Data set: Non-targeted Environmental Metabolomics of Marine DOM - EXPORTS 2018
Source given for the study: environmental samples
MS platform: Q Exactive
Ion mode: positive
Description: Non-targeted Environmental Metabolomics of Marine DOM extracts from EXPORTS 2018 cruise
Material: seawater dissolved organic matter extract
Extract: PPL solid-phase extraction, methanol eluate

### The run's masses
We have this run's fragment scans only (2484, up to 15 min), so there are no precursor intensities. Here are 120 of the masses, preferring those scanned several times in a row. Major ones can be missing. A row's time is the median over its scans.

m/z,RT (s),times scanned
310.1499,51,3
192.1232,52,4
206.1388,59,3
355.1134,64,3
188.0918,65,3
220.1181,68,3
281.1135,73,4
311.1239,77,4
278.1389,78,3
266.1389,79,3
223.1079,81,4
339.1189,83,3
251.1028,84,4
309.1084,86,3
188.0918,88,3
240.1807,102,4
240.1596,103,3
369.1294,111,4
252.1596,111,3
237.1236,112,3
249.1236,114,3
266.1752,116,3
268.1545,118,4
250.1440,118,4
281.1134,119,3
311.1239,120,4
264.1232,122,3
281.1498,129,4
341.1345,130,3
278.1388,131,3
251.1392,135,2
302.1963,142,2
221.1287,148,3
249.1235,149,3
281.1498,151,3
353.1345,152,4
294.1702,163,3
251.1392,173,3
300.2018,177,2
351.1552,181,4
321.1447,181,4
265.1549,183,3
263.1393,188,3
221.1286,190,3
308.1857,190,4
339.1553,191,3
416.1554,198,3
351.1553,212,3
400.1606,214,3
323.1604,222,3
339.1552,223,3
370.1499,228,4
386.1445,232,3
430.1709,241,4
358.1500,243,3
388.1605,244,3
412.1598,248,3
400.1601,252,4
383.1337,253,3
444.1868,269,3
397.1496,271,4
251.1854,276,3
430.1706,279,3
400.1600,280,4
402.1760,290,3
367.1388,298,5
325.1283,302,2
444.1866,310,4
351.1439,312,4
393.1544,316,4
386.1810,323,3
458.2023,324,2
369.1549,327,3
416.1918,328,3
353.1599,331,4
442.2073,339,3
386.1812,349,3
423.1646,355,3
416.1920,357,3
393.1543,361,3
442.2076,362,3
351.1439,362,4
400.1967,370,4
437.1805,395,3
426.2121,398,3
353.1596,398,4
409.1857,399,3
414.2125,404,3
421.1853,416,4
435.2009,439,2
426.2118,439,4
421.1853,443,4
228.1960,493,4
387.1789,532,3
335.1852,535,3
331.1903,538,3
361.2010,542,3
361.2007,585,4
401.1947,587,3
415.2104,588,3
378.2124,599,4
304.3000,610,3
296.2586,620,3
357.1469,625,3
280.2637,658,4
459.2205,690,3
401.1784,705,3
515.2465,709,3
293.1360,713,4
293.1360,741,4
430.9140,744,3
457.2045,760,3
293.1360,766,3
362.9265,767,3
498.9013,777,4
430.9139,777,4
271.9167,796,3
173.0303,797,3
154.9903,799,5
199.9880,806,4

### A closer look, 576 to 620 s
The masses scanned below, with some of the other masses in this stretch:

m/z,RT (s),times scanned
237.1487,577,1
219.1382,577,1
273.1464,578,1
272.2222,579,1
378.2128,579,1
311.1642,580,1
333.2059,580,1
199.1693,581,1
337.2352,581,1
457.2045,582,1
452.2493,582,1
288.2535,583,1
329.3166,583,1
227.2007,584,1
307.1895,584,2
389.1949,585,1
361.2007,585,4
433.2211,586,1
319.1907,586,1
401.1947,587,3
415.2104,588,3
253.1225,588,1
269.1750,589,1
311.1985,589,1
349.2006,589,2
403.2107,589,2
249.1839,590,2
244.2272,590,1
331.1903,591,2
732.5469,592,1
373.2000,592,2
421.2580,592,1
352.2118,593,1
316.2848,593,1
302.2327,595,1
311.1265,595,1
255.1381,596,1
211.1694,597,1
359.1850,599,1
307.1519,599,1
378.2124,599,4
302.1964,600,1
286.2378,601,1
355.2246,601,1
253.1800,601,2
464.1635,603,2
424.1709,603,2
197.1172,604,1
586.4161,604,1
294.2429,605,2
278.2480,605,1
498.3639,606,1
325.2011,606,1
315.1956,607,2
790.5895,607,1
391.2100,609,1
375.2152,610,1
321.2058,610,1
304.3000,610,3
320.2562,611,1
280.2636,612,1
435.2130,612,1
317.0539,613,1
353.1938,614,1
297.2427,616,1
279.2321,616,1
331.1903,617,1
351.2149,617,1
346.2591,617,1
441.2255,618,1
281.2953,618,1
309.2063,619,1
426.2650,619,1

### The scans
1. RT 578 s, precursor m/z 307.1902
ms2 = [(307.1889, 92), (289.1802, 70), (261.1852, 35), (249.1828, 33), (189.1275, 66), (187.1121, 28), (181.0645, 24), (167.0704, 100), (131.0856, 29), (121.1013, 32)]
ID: Ion formula C18H27O4+; adduct and structure open. Estimated probability 1.00.
Peak formulas, by exact mass:
  121.1013: C9H13+
  131.0856: C10H11+
  167.0704: C9H11O3+
  187.1121: C13H15O+
  189.1275: C13H17O+
  261.1852: C17H25O2+
  289.1802: C18H25O3+
  307.1889: precursor

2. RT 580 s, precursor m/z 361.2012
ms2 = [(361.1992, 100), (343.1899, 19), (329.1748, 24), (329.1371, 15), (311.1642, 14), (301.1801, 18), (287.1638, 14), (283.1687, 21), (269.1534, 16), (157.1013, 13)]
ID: Ion formula C21H29O5+; adduct and structure open. Estimated probability 1.00.
Peak formulas, by exact mass:
  157.1013: C12H13+
  269.1534: C18H21O2+
  283.1687: C19H23O2+
  287.1638: C18H23O3+
  301.1801: C19H25O3+
  311.1642: C20H23O3+
  329.1748: C20H25O4+
  343.1899: C21H27O4+
  361.1992: precursor

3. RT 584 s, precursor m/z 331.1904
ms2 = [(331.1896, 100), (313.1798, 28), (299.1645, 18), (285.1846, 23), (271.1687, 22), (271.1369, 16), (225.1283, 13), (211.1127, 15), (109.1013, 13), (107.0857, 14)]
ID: Ion formula C20H27O4+; adduct and structure open. Estimated probability 1.00.
Peak formulas, by exact mass:
  107.0857: C8H11+
  109.1013: C8H13+
  211.1127: C15H15O+
  225.1283: C16H17O+
  271.1687: C18H23O2+
  285.1846: C19H25O2+
  299.1645: C19H23O3+
  313.1798: C20H25O3+
  331.1896: precursor

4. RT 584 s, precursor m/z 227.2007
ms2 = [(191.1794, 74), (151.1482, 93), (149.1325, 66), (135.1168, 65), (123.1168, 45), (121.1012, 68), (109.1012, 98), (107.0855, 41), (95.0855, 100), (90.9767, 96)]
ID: Ion formula C14H27O2+; adduct and structure open. Estimated probability 1.00.
Peak formulas, by exact mass:
  95.0855: C7H11+
  107.0855: C8H11+
  109.1012: C8H13+
  121.1012: C9H13+
  123.1168: C9H15+
  149.1325: C11H17+
  151.1482: C11H19+
  191.1794: C14H23+

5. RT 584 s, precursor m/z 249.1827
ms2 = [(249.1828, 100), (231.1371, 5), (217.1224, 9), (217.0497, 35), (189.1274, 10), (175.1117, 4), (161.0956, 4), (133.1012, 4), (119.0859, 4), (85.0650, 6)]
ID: Ion formula probably C14H26NaO2+. This scan alone may not settle the call.

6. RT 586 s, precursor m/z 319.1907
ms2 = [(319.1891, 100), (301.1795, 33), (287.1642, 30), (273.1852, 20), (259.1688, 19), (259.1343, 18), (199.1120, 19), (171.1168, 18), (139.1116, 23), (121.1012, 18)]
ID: Ion formula C19H27O4+; adduct and structure open. Estimated probability 1.00.
Peak formulas, by exact mass:
  121.1012: C9H13+
  139.1116: C9H15O+
  171.1168: C13H15+
  199.1120: C14H15O+
  259.1688: C17H23O2+
  273.1852: C18H25O2+
  287.1642: C18H23O3+
  301.1795: C19H25O3+
  319.1891: precursor

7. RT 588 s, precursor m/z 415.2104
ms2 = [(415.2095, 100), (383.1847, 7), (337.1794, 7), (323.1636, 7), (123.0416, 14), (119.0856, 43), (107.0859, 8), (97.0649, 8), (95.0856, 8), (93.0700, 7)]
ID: Ion formula probably C24H31O6+. This scan alone may not settle the call. Estimated probability 0.86.
Peak formulas, by exact mass:
  93.0700: C7H9+
  95.0856: C7H11+
  97.0649: C6H9O+
  107.0859: C8H11+
  119.0856: C9H11+
  323.1636: C21H23O3+
  337.1794: C22H25O3+
  383.1847: C23H27O5+
  415.2095: precursor

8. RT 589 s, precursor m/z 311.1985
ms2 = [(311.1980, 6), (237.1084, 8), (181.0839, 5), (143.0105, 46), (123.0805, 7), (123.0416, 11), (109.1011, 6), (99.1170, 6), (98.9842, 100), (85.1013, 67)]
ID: C14H32O5P+; most likely C14H31O5P as [M+H]+. No structure assigned. Estimated probability 0.81.
Peak formulas, by exact mass:
  85.1013: C6H13+
  98.9842: H4O4P+
  99.1170: C7H15+
  109.1011: C8H13+
  123.0805: C8H11O+
  143.0105: C2H8O5P+
  311.1980: precursor

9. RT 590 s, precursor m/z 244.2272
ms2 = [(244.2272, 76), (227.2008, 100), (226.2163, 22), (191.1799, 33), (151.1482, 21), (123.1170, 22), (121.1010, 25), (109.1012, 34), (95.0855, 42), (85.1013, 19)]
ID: Ion formula C14H30NO2+; adduct and structure open. Estimated probability 1.00.
Peak formulas, by exact mass:
  85.1013: C6H13+
  95.0855: C7H11+
  109.1012: C8H13+
  121.1010: C9H13+
  123.1170: C9H15+
  151.1482: C11H19+
  191.1799: C14H23+
  226.2163: C14H28NO+
  227.2008: C14H27O2+
  244.2272: precursor

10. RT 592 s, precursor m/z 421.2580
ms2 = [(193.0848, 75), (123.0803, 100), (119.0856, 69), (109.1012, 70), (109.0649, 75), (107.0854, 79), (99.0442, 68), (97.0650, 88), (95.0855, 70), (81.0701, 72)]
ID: Ion formula probably C24H37O6+. Estimated probability 0.81.
Peak formulas, by exact mass:
  81.0701: C6H9+
  95.0855: C7H11+
  97.0650: C6H9O+
  99.0442: C5H7O2+
  107.0854: C8H11+
  109.0649: C7H9O+
  109.1012: C8H13+
  119.0856: C9H11+
  123.0803: C8H11O+

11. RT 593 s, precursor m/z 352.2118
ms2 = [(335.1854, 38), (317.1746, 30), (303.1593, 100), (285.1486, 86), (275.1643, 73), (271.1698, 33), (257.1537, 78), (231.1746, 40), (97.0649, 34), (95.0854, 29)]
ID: C19H30NO5+; most likely C19H26O5 as [M+NH4]+. No structure assigned. Estimated probability 0.97.
Peak formulas, by exact mass:
  95.0854: C7H11+
  97.0649: C6H9O+
  231.1746: C16H23O+
  257.1537: C17H21O2+
  271.1698: C18H23O2+
  275.1643: C17H23O3+
  285.1486: C18H21O3+
  303.1593: C18H23O4+
  317.1746: C19H25O4+
  335.1854: C19H27O5+

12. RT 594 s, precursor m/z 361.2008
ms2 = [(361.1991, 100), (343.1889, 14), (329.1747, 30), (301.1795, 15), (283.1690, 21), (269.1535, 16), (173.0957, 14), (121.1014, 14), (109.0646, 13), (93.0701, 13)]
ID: Ion formula C21H29O5+; adduct and structure open. Estimated probability 1.00.
Peak formulas, by exact mass:
  93.0701: C7H9+
  109.0646: C7H9O+
  121.1014: C9H13+
  173.0957: C12H13O+
  269.1535: C18H21O2+
  283.1690: C19H23O2+
  301.1795: C19H25O3+
  329.1747: C20H25O4+
  361.1991: precursor

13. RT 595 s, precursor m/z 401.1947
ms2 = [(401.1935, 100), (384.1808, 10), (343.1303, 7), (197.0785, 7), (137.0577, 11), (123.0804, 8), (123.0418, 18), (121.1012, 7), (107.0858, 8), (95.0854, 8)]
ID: C21H30NaO6+; most likely C21H30O6 as [M+Na]+. No structure assigned. Estimated probability 0.78.
Peak formulas, by exact mass:
  95.0854: C7H11+
  107.0858: C8H11+
  121.1012: C9H13+
  123.0418: C5H8NaO2+
  123.0804: C8H11O+
  137.0577: C6H10NaO2+
  197.0785: C8H14NaO4+
  401.1935: precursor

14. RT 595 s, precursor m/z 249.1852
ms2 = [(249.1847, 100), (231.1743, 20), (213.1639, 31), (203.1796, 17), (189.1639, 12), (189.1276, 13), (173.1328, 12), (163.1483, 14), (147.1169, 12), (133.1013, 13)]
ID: Ion formula C16H25O2+; adduct and structure open. Estimated probability 1.00.
Peak formulas, by exact mass:
  133.1013: C10H13+
  147.1169: C11H15+
  163.1483: C12H19+
  173.1328: C13H17+
  189.1276: C13H17O+
  189.1639: C14H21+
  203.1796: C15H23+
  213.1639: C16H21+
  231.1743: C16H23O+
  249.1847: precursor

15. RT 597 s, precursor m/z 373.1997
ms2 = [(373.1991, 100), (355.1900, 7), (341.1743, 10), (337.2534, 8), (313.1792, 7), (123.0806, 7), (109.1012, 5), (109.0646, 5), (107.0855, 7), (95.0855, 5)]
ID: Ion formula C22H29O5+; adduct and structure open. Estimated probability 1.00.
Peak formulas, by exact mass:
  95.0855: C7H11+
  107.0855: C8H11+
  109.0646: C7H9O+
  109.1012: C8H13+
  123.0806: C8H11O+
  313.1792: C20H25O3+
  341.1743: C21H25O4+
  355.1900: C22H27O4+
  373.1991: precursor

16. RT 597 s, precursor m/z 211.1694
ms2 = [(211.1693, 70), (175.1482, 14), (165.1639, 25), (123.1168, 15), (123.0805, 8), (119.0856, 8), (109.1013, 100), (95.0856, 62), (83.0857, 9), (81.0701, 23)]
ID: Ion formula C13H23O2+; adduct and structure open. Estimated probability 1.00.
Peak formulas, by exact mass:
  81.0701: C6H9+
  83.0857: C6H11+
  95.0856: C7H11+
  109.1013: C8H13+
  123.0805: C8H11O+
  123.1168: C9H15+
  165.1639: C12H21+
  175.1482: C13H19+
  211.1693: precursor

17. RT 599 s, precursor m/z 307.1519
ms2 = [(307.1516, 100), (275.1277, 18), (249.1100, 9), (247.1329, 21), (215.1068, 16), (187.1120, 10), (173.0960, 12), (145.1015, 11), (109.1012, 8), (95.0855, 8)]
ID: Ion formula probably C15H24NaO5+. The call may need more than this one scan. Estimated probability 0.59.
Possible structures for C15H24O5 [M+Na]+ (probability):
  0.06 CC1CCC2C(C)C(O)OC3OCC4(C)CC1C32OO4
  0.04 CC1CCC2C(C)CCC3C(C)C(=O)OC(O1)C23OO
  0.90 something else
Peak formulas, by exact mass:
  95.0855: C7H11+
  109.1012: C8H13+
  145.1015: C11H13+
  173.0960: C12H13O+
  187.1120: C13H15O+
  215.1068: C14H15O2+
  247.1329: C15H19O3+
  249.1100: C12H18NaO4+
  307.1516: precursor

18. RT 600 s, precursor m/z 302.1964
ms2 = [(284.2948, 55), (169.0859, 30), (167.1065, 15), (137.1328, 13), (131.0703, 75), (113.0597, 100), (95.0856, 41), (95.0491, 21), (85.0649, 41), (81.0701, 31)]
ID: C15H28NO5+; most likely C15H24O5 as [M+NH4]+. No structure assigned. Estimated probability 0.95.
Peak formulas, by exact mass:
  81.0701: C6H9+
  85.0649: C5H9O+
  95.0491: C6H7O+
  95.0856: C7H11+
  113.0597: C6H9O2+
  131.0703: C6H11O3+
  137.1328: C10H17+
  167.1065: C10H15O2+
  169.0859: C9H13O3+

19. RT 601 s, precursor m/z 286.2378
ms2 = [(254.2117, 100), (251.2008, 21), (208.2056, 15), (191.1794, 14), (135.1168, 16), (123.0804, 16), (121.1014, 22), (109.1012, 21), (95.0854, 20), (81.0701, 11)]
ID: Ion formula C16H32NO3+; adduct and structure open. Estimated probability 1.00.
Peak formulas, by exact mass:
  81.0701: C6H9+
  95.0854: C7H11+
  109.1012: C8H13+
  121.1014: C9H13+
  123.0804: C8H11O+
  135.1168: C10H15+
  191.1794: C14H23+
  208.2056: C14H26N+
  251.2008: C16H27O2+
  254.2117: C15H28NO2+

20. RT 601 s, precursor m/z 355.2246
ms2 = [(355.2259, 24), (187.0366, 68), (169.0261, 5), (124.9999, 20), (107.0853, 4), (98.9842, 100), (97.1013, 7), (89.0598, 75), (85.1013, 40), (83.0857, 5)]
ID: Tentatively 2-(2-dodecoxyethoxy)ethyl dihydrogen phosphate, CCCCCCCCCCCCOCCOCCOP(=O)(O)O or a related isomer (C16H35O6P, [M+H]+). Estimated probability 0.51. Class: Organic phosphoric acids and derivatives.
Possible structures for C16H35O6P [M+H]+ (probability):
  0.27 2-(2-dodecoxyethoxy)ethyl dihydrogen phosphate, CCCCCCCCCCCCOCCOCCOP(=O)(O)O
  0.73 something else
Peak formulas, by exact mass:
  83.0857: C6H11+
  85.1013: C6H13+
  89.0598: C4H9O2+
  97.1013: C7H13+
  98.9842: H4O4P+
  124.9999: C2H6O4P+
  169.0261: C4H10O5P+
  187.0366: C4H12O6P+
  355.2259: precursor

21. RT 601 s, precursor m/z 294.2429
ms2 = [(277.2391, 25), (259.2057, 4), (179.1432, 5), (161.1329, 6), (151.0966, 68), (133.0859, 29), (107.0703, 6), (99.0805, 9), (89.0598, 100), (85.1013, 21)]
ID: Ion formula C18H32NO2+; adduct and structure open. This scan alone may not settle the call.

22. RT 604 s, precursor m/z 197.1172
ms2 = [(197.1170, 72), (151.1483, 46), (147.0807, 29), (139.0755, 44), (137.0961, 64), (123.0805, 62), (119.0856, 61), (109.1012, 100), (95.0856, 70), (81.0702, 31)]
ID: Ion formula C11H17O3+; adduct and structure open. Estimated probability 1.00.
Peak formulas, by exact mass:
  81.0702: C6H9+
  95.0856: C7H11+
  109.1012: C8H13+
  119.0856: C9H11+
  123.0805: C8H11O+
  137.0961: C9H13O+
  139.0755: C8H11O2+
  147.0807: C10H11O+
  197.1170: precursor

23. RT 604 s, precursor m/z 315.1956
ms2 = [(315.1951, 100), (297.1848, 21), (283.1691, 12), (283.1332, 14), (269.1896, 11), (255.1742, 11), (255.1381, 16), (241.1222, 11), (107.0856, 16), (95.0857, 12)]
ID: Ion formula C20H27O3+; adduct and structure open. Estimated probability 1.00.
Peak formulas, by exact mass:
  95.0857: C7H11+
  107.0856: C8H11+
  241.1222: C16H17O2+
  255.1381: C17H19O2+
  255.1742: C18H23O+
  269.1896: C19H25O+
  283.1691: C19H23O2+
  297.1848: C20H25O2+
  315.1951: precursor

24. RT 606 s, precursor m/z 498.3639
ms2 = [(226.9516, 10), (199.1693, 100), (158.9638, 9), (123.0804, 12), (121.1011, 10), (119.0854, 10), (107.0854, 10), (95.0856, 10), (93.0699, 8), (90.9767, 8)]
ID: Tentatively CCCCCCCCCC(=O)OCCOCCOCCOCCOCCOCCOCCO (C24H48O9, [M+NH4]+). This scan alone may not settle the call. Estimated probability 0.52.
Possible structures for C24H48O9 [M+NH4]+ (probability):
  0.52 CCCCCCCCCC(=O)OCCOCCOCCOCCOCCOCCOCCO
  0.48 something else
Peak formulas, by exact mass:
  93.0699: C7H9+
  95.0856: C7H11+
  107.0854: C8H11+
  119.0854: C9H11+
  121.1011: C9H13+
  123.0804: C8H11O+
  199.1693: C12H23O2+

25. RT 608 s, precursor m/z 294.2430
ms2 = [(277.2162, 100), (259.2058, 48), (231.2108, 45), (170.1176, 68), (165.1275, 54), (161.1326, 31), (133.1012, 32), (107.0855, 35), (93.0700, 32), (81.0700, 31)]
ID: Ion formula C18H32NO2+; adduct and structure open. Estimated probability 0.99.
Peak formulas, by exact mass:
  81.0700: C6H9+
  93.0700: C7H9+
  107.0855: C8H11+
  133.1012: C10H13+
  161.1326: C12H17+
  165.1275: C11H17O+
  170.1176: C9H16NO2+
  231.2108: C17H27+
  259.2058: C18H27O+
  277.2162: C18H29O2+

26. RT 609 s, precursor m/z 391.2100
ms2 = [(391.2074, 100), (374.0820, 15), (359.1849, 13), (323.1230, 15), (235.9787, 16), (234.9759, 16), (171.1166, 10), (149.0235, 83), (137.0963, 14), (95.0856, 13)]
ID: C20H32NaO6+; most likely C20H32O6 as [M+Na]+. No structure assigned. This scan alone may not settle the call. Estimated probability 0.78.
Peak formulas, by exact mass:
  95.0856: C7H11+
  137.0963: C9H13O+
  149.0235: C8H5O3+
  171.1166: C13H15+
  391.2074: precursor

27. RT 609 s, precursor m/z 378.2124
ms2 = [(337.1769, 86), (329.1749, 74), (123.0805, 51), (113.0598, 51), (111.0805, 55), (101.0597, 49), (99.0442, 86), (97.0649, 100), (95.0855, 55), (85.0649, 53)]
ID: Ion formula C17H32NO8+; adduct and structure open. Estimated probability 0.95.
Possible structures for C17H28O8 [M+NH4]+ (probability):
  0.25 C(OCC(COCC1CO1)(COCC1CO1)COCC1CO1)C1CO1
  0.75 something else
Peak formulas, by exact mass:
  85.0649: C5H9O+
  95.0855: C7H11+
  97.0649: C6H9O+
  99.0442: C5H7O2+
  101.0597: C5H9O2+
  111.0805: C7H11O+
  113.0598: C6H9O2+
  123.0805: C8H11O+

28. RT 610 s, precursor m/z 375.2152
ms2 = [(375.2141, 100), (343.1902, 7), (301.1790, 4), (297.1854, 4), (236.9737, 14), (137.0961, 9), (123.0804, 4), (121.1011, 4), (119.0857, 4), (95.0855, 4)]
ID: Precursor loses CH4O to 343.1902. By mass alone: 137.0961 C9H13O+, 123.0804 C8H11O+, 121.1011 C9H13+, 119.0857 C9H11+, 95.0855 C7H11+.

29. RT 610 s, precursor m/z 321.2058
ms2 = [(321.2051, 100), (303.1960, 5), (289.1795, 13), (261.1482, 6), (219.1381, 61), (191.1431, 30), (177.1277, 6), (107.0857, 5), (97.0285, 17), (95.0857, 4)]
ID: Ion formula C19H29O4+; adduct and structure open. Estimated probability 1.00.
Peak formulas, by exact mass:
  95.0857: C7H11+
  97.0285: C5H5O2+
  107.0857: C8H11+
  177.1277: C12H17O+
  191.1431: C13H19O+
  219.1381: C14H19O2+
  261.1482: C16H21O3+
  289.1795: C18H25O3+
  303.1960: C19H27O3+
  321.2051: precursor

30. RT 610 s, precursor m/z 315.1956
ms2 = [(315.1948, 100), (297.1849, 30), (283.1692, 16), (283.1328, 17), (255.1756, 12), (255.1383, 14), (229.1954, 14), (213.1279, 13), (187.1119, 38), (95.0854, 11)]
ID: Ion formula C20H27O3+; adduct and structure open. Estimated probability 1.00.
Possible structures for C20H26O3 [M+H]+ (probability):
  0.29 4-Oxoretinoic acid, CC(C=CC1=C(C)C(=O)CCC1(C)C)=CC=CC(C)=CC(=O)O
  0.04 12-Oxograndiflorenic acid, C=C1CC23CCC4C(C)(C(=O)O)CCCC4(C)C2=CC(=O)C1C3
  0.67 something else
Peak formulas, by exact mass:
  95.0854: C7H11+
  187.1119: C13H15O+
  213.1279: C15H17O+
  229.1954: C17H25+
  255.1383: C17H19O2+
  283.1692: C19H23O2+
  297.1849: C20H25O2+
  315.1948: precursor

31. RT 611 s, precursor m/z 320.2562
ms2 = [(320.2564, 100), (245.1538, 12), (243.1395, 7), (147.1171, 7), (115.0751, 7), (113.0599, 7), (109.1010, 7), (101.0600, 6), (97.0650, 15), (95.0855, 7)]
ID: By mass alone: 115.0751 C6H11O2+, 113.0599 C6H9O2+, 109.1010 C8H13+, 101.0600 C5H9O2+, 97.0650 C6H9O+, 95.0855 C7H11+.

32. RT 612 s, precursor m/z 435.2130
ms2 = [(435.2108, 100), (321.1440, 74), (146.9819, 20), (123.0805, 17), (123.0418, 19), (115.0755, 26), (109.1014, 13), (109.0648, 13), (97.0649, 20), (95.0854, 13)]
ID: C18H37NaO8P+; most likely C18H37O8P as [M+Na]+. No structure assigned. Estimated probability 0.87. Class: Organic phosphoric acids and derivatives. This scan alone may not settle the call.
Possible structures for C18H37O8P [M+Na]+ (probability):
  0.14 bis(2-butoxyethyl) 2-(4-oxobutoxy)ethyl phosphate, CCCCOCCOP(=O)(OCCOCCCC)OCCOCCCC=O
  0.86 something else
Peak formulas, by exact mass:
  95.0854: C7H11+
  97.0649: C6H9O+
  109.0648: C7H9O+
  109.1014: C8H13+
  115.0755: C6H11O2+
  123.0418: C5H8NaO2+
  123.0805: C8H11O+
  146.9819: C2H5NaO4P+
  321.1440: C12H27NaO6P+
  435.2108: precursor

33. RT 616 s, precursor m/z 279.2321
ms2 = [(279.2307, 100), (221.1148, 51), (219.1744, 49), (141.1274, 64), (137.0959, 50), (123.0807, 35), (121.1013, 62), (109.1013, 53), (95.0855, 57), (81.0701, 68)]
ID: Ion formula C18H31O2+; adduct and structure open. Estimated probability 1.00.
Peak formulas, by exact mass:
  81.0701: C6H9+
  95.0855: C7H11+
  109.1013: C8H13+
  121.1013: C9H13+
  123.0807: C8H11O+
  137.0959: C9H13O+
  141.1274: C9H17O+
  219.1744: C15H23O+
  279.2307: precursor

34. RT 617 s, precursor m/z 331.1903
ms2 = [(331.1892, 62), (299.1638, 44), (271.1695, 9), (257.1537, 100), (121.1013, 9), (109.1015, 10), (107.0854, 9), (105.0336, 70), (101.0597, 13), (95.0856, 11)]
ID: Ion formula probably C20H27O4+. Estimated probability 0.52.
Peak formulas, by exact mass:
  95.0856: C7H11+
  101.0597: C5H9O2+
  105.0336: C7H5O+
  107.0854: C8H11+
  109.1015: C8H13+
  121.1013: C9H13+
  257.1537: C17H21O2+
  271.1695: C18H23O2+
  299.1638: C19H23O3+
  331.1892: precursor

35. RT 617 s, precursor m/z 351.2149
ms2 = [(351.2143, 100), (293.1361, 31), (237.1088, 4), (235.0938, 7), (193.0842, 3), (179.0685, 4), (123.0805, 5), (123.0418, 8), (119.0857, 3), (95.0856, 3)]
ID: C18H32NaO5+; most likely C18H32O5 as [M+Na]+. No structure assigned. This ion alone may not settle the call. Estimated probability 0.91.
Peak formulas, by exact mass:
  95.0856: C7H11+
  119.0857: C9H11+
  123.0418: C5H8NaO2+
  123.0805: C8H11O+
  179.0685: C8H12NaO3+
  193.0842: C9H14NaO3+
  235.0938: C11H16NaO4+
  293.1361: C14H22NaO5+
  351.2143: precursor

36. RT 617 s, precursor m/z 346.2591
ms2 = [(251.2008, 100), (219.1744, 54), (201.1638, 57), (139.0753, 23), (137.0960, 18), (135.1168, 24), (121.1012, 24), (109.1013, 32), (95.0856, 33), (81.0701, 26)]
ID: Comes out with scan 35, and the two masses fit one molecule, C18H32O5, as [M+Na]+ there and [M+NH4]+ here. The ion is then C18H36NO5+.
Peak formulas, by exact mass:
  81.0701: C6H9+
  95.0856: C7H11+
  109.1013: C8H13+
  121.1012: C9H13+
  135.1168: C10H15+
  137.0960: C9H13O+
  139.0753: C8H11O2+
  201.1638: C15H21+
  219.1744: C15H23O+
  251.2008: C16H27O2+

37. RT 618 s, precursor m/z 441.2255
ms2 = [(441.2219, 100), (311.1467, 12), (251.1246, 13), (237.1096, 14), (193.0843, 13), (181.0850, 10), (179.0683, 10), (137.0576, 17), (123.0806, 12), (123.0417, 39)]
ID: By mass alone: 123.0806 C8H11O+.

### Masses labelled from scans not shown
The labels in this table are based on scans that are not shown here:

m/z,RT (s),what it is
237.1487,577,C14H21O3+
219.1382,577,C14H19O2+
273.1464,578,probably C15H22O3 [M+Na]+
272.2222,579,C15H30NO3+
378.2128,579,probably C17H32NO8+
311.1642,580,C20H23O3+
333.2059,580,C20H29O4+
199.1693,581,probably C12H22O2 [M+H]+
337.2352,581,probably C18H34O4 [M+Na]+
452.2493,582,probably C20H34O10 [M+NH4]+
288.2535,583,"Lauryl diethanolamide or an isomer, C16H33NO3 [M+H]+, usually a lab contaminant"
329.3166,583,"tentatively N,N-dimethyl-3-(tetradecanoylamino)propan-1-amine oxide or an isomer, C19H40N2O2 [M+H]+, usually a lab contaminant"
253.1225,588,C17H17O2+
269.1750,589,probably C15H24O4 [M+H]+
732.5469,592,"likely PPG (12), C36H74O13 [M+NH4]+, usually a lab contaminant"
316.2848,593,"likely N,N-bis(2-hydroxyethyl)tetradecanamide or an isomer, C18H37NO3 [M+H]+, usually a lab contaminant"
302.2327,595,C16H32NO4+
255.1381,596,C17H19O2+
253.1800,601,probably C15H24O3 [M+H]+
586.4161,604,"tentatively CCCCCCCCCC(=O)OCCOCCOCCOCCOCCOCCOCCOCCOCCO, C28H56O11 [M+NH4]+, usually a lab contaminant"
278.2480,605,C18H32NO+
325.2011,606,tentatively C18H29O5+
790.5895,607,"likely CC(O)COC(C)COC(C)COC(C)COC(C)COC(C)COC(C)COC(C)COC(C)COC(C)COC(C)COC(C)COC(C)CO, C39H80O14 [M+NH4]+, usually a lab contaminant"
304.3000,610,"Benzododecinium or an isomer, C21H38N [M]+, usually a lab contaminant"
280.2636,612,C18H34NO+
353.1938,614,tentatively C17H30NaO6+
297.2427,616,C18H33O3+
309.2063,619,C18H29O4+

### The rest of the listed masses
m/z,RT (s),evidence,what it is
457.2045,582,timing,probably [M+Na]+ of the molecule that gives 452.2493 (C20H34O10)
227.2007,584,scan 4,C14H27O2+
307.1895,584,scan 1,C18H27O4+
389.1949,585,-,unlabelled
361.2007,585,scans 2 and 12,C21H29O5+
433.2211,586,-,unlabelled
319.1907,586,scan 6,C19H27O4+
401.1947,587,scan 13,probably C21H30O6 [M+Na]+
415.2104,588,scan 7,tentatively C24H31O6+
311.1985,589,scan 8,probably C14H31O5P [M+H]+
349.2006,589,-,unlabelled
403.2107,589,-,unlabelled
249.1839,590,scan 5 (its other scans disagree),tentatively C14H26NaO2+
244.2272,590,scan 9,C14H30NO2+
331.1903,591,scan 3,C20H27O4+
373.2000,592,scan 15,C22H29O5+
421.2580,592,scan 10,tentatively C24H37O6+
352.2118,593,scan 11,probably C19H26O5 [M+NH4]+
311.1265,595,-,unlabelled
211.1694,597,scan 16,C13H23O2+
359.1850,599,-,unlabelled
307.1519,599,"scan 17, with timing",probably [M+Na]+ of the molecule that gives 302.1964 (C15H24O5)
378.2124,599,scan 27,C17H32NO8+
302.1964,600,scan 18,probably C15H24O5 [M+NH4]+
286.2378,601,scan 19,C16H32NO3+
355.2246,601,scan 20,"tentatively 2-(2-dodecoxyethoxy)ethyl dihydrogen phosphate or an isomer, C16H35O6P [M+H]+, usually a lab contaminant"
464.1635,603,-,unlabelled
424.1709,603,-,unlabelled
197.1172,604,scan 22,C11H17O3+
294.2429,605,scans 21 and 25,probably C18H32NO2+
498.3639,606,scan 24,"tentatively CCCCCCCCCC(=O)OCCOCCOCCOCCOCCOCCOCCO, C24H48O9 [M+NH4]+, usually a lab contaminant"
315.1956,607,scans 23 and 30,C20H27O3+
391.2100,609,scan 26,probably C20H32O6 [M+Na]+
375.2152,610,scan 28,unlabelled
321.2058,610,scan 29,C19H29O4+
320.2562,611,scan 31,unlabelled
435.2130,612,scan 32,probably C18H37O8P [M+Na]+
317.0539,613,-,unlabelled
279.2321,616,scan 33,C18H31O2+
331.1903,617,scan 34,tentatively C20H27O4+
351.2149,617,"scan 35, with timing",probably [M+Na]+ of the molecule that gives 346.2591 (C18H32O5)
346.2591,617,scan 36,probably C18H32O5 [M+NH4]+
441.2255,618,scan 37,unlabelled
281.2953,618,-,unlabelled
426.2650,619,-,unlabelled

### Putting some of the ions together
- At 582 s, 2 masses probably come from one molecule, C20H34O10: 452.2493 [M+NH4]+ and 457.2045 [M+Na]+.
- At 600 s, 2 masses probably come from one molecule, C15H24O5: 302.1964 [M+NH4]+ and 307.1519 [M+Na]+.
- At 617 s, 2 masses probably come from one molecule, C18H32O5: 346.2591 [M+NH4]+ and 351.2149 [M+Na]+.